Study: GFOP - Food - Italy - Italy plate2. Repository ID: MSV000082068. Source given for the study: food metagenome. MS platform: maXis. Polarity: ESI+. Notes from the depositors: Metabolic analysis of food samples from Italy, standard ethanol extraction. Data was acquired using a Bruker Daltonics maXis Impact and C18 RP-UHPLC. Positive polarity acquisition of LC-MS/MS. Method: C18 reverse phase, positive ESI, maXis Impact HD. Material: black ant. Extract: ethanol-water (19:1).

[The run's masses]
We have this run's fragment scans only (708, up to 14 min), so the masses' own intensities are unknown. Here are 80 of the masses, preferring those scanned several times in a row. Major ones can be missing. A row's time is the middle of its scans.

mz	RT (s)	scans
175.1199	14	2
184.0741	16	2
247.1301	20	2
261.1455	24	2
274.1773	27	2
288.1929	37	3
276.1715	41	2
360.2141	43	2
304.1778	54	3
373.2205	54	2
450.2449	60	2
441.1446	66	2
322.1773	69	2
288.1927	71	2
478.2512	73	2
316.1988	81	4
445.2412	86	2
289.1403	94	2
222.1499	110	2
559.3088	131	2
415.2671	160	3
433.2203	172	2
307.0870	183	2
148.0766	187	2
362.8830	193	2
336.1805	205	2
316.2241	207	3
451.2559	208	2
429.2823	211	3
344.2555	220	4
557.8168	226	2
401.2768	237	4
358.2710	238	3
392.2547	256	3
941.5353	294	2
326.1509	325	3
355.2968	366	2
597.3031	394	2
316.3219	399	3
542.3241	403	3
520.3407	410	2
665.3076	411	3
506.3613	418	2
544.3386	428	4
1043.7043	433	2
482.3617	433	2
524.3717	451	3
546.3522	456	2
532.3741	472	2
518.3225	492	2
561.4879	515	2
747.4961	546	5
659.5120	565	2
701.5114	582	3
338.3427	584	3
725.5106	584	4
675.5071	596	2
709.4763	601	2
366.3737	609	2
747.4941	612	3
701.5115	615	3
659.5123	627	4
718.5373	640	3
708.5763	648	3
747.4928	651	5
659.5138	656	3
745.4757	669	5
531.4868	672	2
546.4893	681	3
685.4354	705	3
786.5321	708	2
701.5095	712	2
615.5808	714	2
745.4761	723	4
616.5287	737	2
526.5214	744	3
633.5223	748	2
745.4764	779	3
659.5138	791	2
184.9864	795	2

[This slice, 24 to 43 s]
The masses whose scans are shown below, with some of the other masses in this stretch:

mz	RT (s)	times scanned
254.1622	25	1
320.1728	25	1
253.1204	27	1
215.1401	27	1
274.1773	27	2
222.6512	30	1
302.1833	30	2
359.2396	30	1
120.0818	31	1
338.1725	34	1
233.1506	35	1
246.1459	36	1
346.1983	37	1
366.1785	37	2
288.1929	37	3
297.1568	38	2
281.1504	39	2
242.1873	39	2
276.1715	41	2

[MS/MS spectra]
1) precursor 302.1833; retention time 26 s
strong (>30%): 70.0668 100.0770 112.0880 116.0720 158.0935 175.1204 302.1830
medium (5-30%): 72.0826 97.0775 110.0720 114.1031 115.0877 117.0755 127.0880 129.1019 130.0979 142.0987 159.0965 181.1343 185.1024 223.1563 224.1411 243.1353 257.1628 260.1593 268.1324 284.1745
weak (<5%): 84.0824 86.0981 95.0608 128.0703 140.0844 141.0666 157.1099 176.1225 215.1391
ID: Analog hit: Valylarginine | CC(C)C(N)C(=O)NC(CCCN=C(N)N)C(=O)O | [M+H]+ | delta +27.9949 | +CO. So [M+H]+ of C12H23N5O4. The scaffold is a hypothesis.
Annotated peaks: 84.0824 C5H10N+ | 100.0770 C5H10NO+ | 110.0720 C5H8N3+ | 112.0880 C5H10N3+ | 114.1031 C5H12N3+ | 115.0877 C5H11N2O+ | 116.0720 C5H10NO2+ | 127.0880 C6H11N2O+ | 130.0979 C5H12N3O+ | 141.0666 C6H9N2O2+ | 142.0987 C6H12N3O+ | 157.1099 C6H13N4O+ | 158.0935 C6H12N3O2+ | 175.1204 C6H15N4O2+ | 243.1353 C11H19N2O4+ (CH5N3 lost) | 257.1628 C11H21N4O3+ (CH3NO lost) | 284.1745 C12H22N5O3+ (H2O lost) | 302.1830 C12H24N5O4+ precursor

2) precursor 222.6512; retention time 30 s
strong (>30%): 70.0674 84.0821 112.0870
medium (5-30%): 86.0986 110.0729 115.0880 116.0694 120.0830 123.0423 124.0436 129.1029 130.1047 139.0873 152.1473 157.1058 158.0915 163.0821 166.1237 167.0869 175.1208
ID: No annotation.

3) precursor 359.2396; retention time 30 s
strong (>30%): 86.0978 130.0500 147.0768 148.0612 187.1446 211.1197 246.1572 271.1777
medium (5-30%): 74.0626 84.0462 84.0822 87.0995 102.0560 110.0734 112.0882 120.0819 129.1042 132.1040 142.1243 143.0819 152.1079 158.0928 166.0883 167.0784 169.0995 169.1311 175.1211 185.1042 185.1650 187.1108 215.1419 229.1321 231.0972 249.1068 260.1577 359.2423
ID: By mass alone: 158.0928 C6H12N3O2+, 147.0768 C5H11N2O3+, 143.0819 C6H11N2O2+, 142.1243 C8H16NO+, 130.0500 C5H8NO3+, 120.0819 C8H10N+, 102.0560 C4H8NO2+, 86.0978 C5H12N+.

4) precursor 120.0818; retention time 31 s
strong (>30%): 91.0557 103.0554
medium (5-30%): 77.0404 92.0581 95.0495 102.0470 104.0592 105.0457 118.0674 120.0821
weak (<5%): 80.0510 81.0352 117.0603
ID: Mass differences fit NH3 to 103.0554. By mass alone: 103.0554 C8H7+, 91.0557 C7H7+.

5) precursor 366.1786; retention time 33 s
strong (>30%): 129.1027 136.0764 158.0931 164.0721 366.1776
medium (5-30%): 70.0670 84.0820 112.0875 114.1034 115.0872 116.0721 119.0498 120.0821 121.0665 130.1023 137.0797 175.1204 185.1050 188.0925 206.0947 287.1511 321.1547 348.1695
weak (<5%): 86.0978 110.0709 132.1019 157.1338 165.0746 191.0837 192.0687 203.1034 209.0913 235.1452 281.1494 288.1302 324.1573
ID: Ion C16H24N5O5+, likely [M+H]+ of C16H23N5O5; structure open.
Annotated peaks: 84.0820 C5H10N+ | 112.0875 C5H10N3+ | 114.1034 C5H12N3+ | 115.0872 C5H11N2O+ | 116.0721 C5H10NO2+ | 119.0498 C8H7O+ | 120.0821 C8H10N+ | 121.0665 C8H9O+ | 129.1027 C6H13N2O+ | 136.0764 C8H10NO+ | 158.0931 C6H12N3O2+ | 164.0721 C9H10NO2+ | 175.1204 C6H15N4O2+ | 185.1050 C7H13N4O2+ | 188.0925 C8H14NO4+ | 206.0947 C10H12N3O2+ | 235.1452 C13H19N2O2+ | 287.1511 C15H19N4O2+ (CH5NO3 lost) | 348.1695 C16H22N5O4+ (H2O lost) | 366.1776 C16H24N5O5+ precursor

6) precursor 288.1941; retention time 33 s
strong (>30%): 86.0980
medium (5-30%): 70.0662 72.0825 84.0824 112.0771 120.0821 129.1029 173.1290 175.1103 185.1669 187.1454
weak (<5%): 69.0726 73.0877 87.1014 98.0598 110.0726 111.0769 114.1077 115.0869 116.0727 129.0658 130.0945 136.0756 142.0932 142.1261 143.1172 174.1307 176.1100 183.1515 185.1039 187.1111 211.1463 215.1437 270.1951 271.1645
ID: Ion C13H26N3O4+, likely [M+H]+ of C13H25N3O4; structure open. This scan alone may not settle the call.
Annotated peaks: 70.0662 C4H8N+ | 84.0824 C5H10N+ | 86.0980 C5H12N+ | 110.0726 C5H8N3+ | 112.0771 C6H10NO+ | 120.0821 C8H10N+ | 129.1029 C6H13N2O+ | 173.1290 C8H17N2O2+ | 185.1669 C10H21N2O+ | 187.1454 C9H19N2O2+

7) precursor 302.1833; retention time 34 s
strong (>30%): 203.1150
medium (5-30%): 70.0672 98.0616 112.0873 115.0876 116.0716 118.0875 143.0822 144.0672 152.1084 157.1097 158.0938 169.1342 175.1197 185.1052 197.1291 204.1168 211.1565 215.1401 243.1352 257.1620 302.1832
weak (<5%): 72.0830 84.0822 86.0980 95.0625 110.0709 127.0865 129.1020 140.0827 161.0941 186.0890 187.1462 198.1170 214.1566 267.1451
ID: Ion C12H24N5O4+, likely [M+H]+ of C12H23N5O4; structure open.
Annotated peaks: 98.0616 C5H8NO+ | 112.0873 C5H10N3+ | 115.0876 C5H11N2O+ | 116.0716 C5H10NO2+ | 118.0875 C5H12NO2+ | 143.0822 C6H11N2O2+ | 144.0672 C6H10NO3+ | 152.1084 C9H14NO+ | 157.1097 C6H13N4O+ | 158.0938 C6H12N3O2+ | 169.1342 C9H17N2O+ | 175.1197 C6H15N4O2+ | 185.1052 C7H13N4O2+ | 187.1462 C9H19N2O2+ | 197.1291 C10H17N2O2+ | 203.1150 C7H15N4O3+ (C5H9NO lost) | 211.1565 C10H19N4O+ (C2H5NO3 lost) | 215.1401 C10H19N2O3+ (C2H5N3O lost) | 243.1352 C11H19N2O4+ (CH5N3 lost) | 257.1620 C11H21N4O3+ (CH3NO lost) | 302.1832 C12H24N5O4+ precursor

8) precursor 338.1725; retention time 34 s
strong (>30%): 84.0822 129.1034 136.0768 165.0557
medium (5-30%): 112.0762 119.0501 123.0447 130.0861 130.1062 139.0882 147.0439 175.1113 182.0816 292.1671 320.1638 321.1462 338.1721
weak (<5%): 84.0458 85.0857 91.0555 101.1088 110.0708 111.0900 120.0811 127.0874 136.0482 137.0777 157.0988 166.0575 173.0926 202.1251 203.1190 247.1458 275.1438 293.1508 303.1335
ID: Ion C16H24N3O5+, likely [M+H]+ of C16H23N3O5; structure open.
Annotated peaks: 84.0822 C5H10N+ | 112.0762 C6H10NO+ | 119.0501 C8H7O+ | 120.0811 C8H10N+ | 123.0447 C7H7O2+ | 129.1034 C6H13N2O+ | 136.0768 C8H10NO+ | 139.0882 C7H11N2O+ | 165.0557 C9H9O3+ | 175.1113 C10H13N3+• | 182.0816 C9H12NO3+ | 292.1671 C15H22N3O3+ (CH2O2 lost) | 320.1638 C16H22N3O4+ (H2O lost) | 321.1462 C16H21N2O5+ (NH3 lost) | 338.1721 C16H24N3O5+ precursor
Chance of each structure for C16H23N3O5 [M+H]+: NCCCCC(NC=O)C(=O)NC(Cc1ccc(O)cc1)C(=O)O (in silico) (16%) | NC(CCCCNC=O)C(=O)NC(Cc1ccc(O)cc1)C(=O)O (in silico) (3%) | other (81%)

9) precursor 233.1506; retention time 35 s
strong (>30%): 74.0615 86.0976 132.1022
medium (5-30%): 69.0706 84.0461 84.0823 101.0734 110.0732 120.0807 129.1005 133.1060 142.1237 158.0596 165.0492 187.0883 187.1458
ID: Tentative composition C10H21N2O4+. The call may need more than this one scan.
Annotated peaks: 69.0706 C5H9+ | 74.0615 C3H8NO+ | 84.0823 C5H10N+ | 86.0976 C5H12N+ | 132.1022 C6H14NO2+ | 142.1237 C8H16NO+ (C2H5NO3 lost) | 187.1458 C9H19N2O2+ (CH2O2 lost)
Chance of each structure for C10H20N2O4 [M+H]+: Thr-Ile, CCC(C)C(NC(=O)C(N)C(C)O)C(=O)O (8%) | Threonylleucine, CC(C)CC(NC(=O)C(N)C(C)O)C(=O)O (3%) | other (89%)

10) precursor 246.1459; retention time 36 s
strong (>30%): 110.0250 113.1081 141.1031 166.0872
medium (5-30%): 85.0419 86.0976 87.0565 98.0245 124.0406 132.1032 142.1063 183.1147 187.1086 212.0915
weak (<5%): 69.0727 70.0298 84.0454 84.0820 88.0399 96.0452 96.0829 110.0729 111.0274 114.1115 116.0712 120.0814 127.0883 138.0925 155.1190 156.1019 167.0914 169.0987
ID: [M+H]+ of C10H19N3O4; a weak lead is Asn-Leu, CC(C)CC(NC(=O)C(N)CC(N)=O)C(=O)O or something close to it. Class: Carboxylic acids and derivatives.
Annotated peaks: 84.0454 C4H6NO+ | 84.0820 C5H10N+ | 86.0976 C5H12N+ | 87.0565 C3H7N2O+ | 98.0245 C4H4NO2+ | 110.0250 C5H4NO2+ | 110.0729 C5H8N3+ | 113.1081 C6H13N2+ | 124.0406 C6H6NO2+ | 132.1032 C6H14NO2+ | 141.1031 C7H13N2O+ | 155.1190 C8H15N2O+ (C2H5NO3 lost) | 166.0872 C9H12NO2+ | 183.1147 C9H15N2O2+ (CH5NO2 lost) | 187.1086 C8H15N2O3+ (C2H5NO lost)

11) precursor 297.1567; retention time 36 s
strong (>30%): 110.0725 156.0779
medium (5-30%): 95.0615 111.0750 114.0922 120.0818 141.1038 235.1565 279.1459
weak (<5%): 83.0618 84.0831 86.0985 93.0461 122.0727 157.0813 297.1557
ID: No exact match. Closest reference: a known compound, CCCCC(=O)NC(Cc1c[nH]cn1)C(=O)O ([M+H]+ 240.1343), shifted by +57.0215 (+C2H3NO). Ion C13H21N4O4+, neutral C13H20N4O4. The scaffold is a hypothesis.
Annotated peaks: 83.0618 C4H7N2+ | 93.0461 C5H5N2+ | 95.0615 C5H7N2+ | 110.0725 C5H8N3+ | 114.0922 C6H12NO+ | 120.0818 C8H10N+ | 141.1038 C7H13N2O+ | 156.0779 C6H10N3O2+ | 279.1459 C13H19N4O3+ (H2O lost) | 297.1557 C13H21N4O4+ precursor

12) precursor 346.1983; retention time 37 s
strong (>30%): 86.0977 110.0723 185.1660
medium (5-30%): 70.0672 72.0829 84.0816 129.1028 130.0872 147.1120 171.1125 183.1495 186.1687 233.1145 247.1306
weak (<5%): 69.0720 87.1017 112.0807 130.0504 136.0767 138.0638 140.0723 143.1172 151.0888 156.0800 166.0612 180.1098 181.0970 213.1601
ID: Ion C15H28N3O6+, likely [M+H]+ of C15H27N3O6; structure open.
Annotated peaks: 84.0816 C5H10N+ | 86.0977 C5H12N+ | 110.0723 C5H8N3+ | 129.1028 C6H13N2O+ | 130.0872 C6H12NO2+ | 185.1660 C10H21N2O+ | 233.1145 C9H17N2O5+ | 247.1306 C10H19N2O5+ (C5H9NO lost)

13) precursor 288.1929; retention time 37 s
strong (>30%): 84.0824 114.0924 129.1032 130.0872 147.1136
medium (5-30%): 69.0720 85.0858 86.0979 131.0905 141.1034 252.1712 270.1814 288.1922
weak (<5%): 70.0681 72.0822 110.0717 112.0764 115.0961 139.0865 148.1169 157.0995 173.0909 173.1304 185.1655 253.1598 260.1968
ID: Ion C13H26N3O4+, likely [M+H]+ of C13H25N3O4; structure open.
Annotated peaks: 84.0824 C5H10N+ | 86.0979 C5H12N+ | 114.0924 C6H12NO+ | 129.1032 C6H13N2O+ | 130.0872 C6H12NO2+ | 141.1034 C7H13N2O+ | 147.1136 C6H15N2O2+ | 252.1712 C13H22N3O2+ (2 H2O lost) | 288.1922 C13H26N3O4+ precursor

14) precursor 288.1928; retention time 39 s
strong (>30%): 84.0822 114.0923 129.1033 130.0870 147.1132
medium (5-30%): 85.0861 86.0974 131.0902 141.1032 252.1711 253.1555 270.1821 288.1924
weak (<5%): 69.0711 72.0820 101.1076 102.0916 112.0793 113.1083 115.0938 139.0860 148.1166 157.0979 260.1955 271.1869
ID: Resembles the [M+H]+ spectrum of Lys-C4:0 (CCCC(=O)NC(CCCCN)C(=O)O, m/z 217.1547); the precursor differs by +C3H5NO. Formula C13H25N3O4, [M+H]+. The formula is firmer than the structure.
Annotated peaks: 72.0820 C4H10N+ | 84.0822 C5H10N+ | 86.0974 C5H12N+ | 101.1076 C5H13N2+ | 102.0916 C5H12NO+ | 129.1033 C6H13N2O+ | 130.0870 C6H12NO2+ | 141.1032 C7H13N2O+ | 147.1132 C6H15N2O2+ | 253.1555 C13H21N2O3+ (H2O + NH3 lost) | 270.1821 C13H24N3O3+ (H2O lost) | 288.1924 C13H26N3O4+ precursor

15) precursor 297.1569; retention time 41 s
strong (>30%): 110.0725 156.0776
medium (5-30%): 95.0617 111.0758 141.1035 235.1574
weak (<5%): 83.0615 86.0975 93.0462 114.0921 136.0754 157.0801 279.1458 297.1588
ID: Ion C13H21N4O4+, likely [M+H]+ of C13H20N4O4; structure open. Class: Carboxylic acids and derivatives.
Annotated peaks: 95.0617 C5H7N2+ | 110.0725 C5H8N3+ | 141.1035 C7H13N2O+ | 156.0776 C6H10N3O2+ | 235.1574 C12H19N4O+ (CH2O3 lost) | 297.1588 C13H21N4O4+ precursor
Chance of each structure for C13H20N4O4 [M+H]+: CC(C)CC(NC=O)C(=O)NC(Cc1cnc[nH]1)C(=O)O (in silico) (8%) | CCC(C)C(NC=O)C(=O)NC(Cc1cnc[nH]1)C(=O)O (in silico) (5%) | other (87%)

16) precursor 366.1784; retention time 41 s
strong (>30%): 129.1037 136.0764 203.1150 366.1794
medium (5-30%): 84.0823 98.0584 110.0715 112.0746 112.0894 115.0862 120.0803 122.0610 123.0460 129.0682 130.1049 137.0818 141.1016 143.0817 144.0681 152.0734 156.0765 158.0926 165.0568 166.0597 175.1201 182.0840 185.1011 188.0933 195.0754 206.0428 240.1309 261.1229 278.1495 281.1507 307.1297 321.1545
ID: Ion C16H24N5O5+, likely [M+H]+ of C16H23N5O5; structure open. This scan alone may not settle the call.
Annotated peaks: 84.0823 C5H10N+ | 110.0715 C5H8N3+ | 122.0610 C7H8NO+ | 129.1037 C6H13N2O+ | 136.0764 C8H10NO+ | 143.0817 C6H11N2O2+ | 158.0926 C6H12N3O2+ | 165.0568 C9H9O3+ | 175.1201 C6H15N4O2+ | 188.0933 C8H14NO4+ | 203.1150 C7H15N4O3+ | 240.1309 C6H18N5O5+ | 261.1229 C12H15N5O2+• | 281.1507 C14H21N2O4+ (C2H3N3O lost) | 366.1794 C16H24N5O5+ precursor

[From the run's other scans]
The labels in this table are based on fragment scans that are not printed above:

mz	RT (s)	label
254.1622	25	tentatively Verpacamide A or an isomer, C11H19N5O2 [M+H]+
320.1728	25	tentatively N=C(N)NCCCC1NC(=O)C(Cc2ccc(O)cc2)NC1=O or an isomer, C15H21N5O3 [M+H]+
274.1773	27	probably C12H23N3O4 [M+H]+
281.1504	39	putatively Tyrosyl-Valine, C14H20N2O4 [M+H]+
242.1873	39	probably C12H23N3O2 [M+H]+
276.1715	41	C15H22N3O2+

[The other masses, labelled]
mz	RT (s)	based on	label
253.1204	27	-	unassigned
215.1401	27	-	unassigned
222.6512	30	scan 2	unassigned
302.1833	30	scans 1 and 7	probably C12H23N5O4 [M+H]+
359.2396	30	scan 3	unassigned
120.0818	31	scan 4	unassigned
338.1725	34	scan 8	probably C16H23N3O5 [M+H]+
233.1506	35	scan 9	tentatively C10H21N2O4+
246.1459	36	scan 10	tentatively Asn-Leu or an isomer, C10H19N3O4 [M+H]+
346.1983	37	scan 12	probably C15H27N3O6 [M+H]+
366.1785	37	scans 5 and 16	probably C16H23N5O5 [M+H]+
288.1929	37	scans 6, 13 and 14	probably C13H25N3O4 [M+H]+
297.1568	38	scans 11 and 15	probably C13H20N4O4 [M+H]+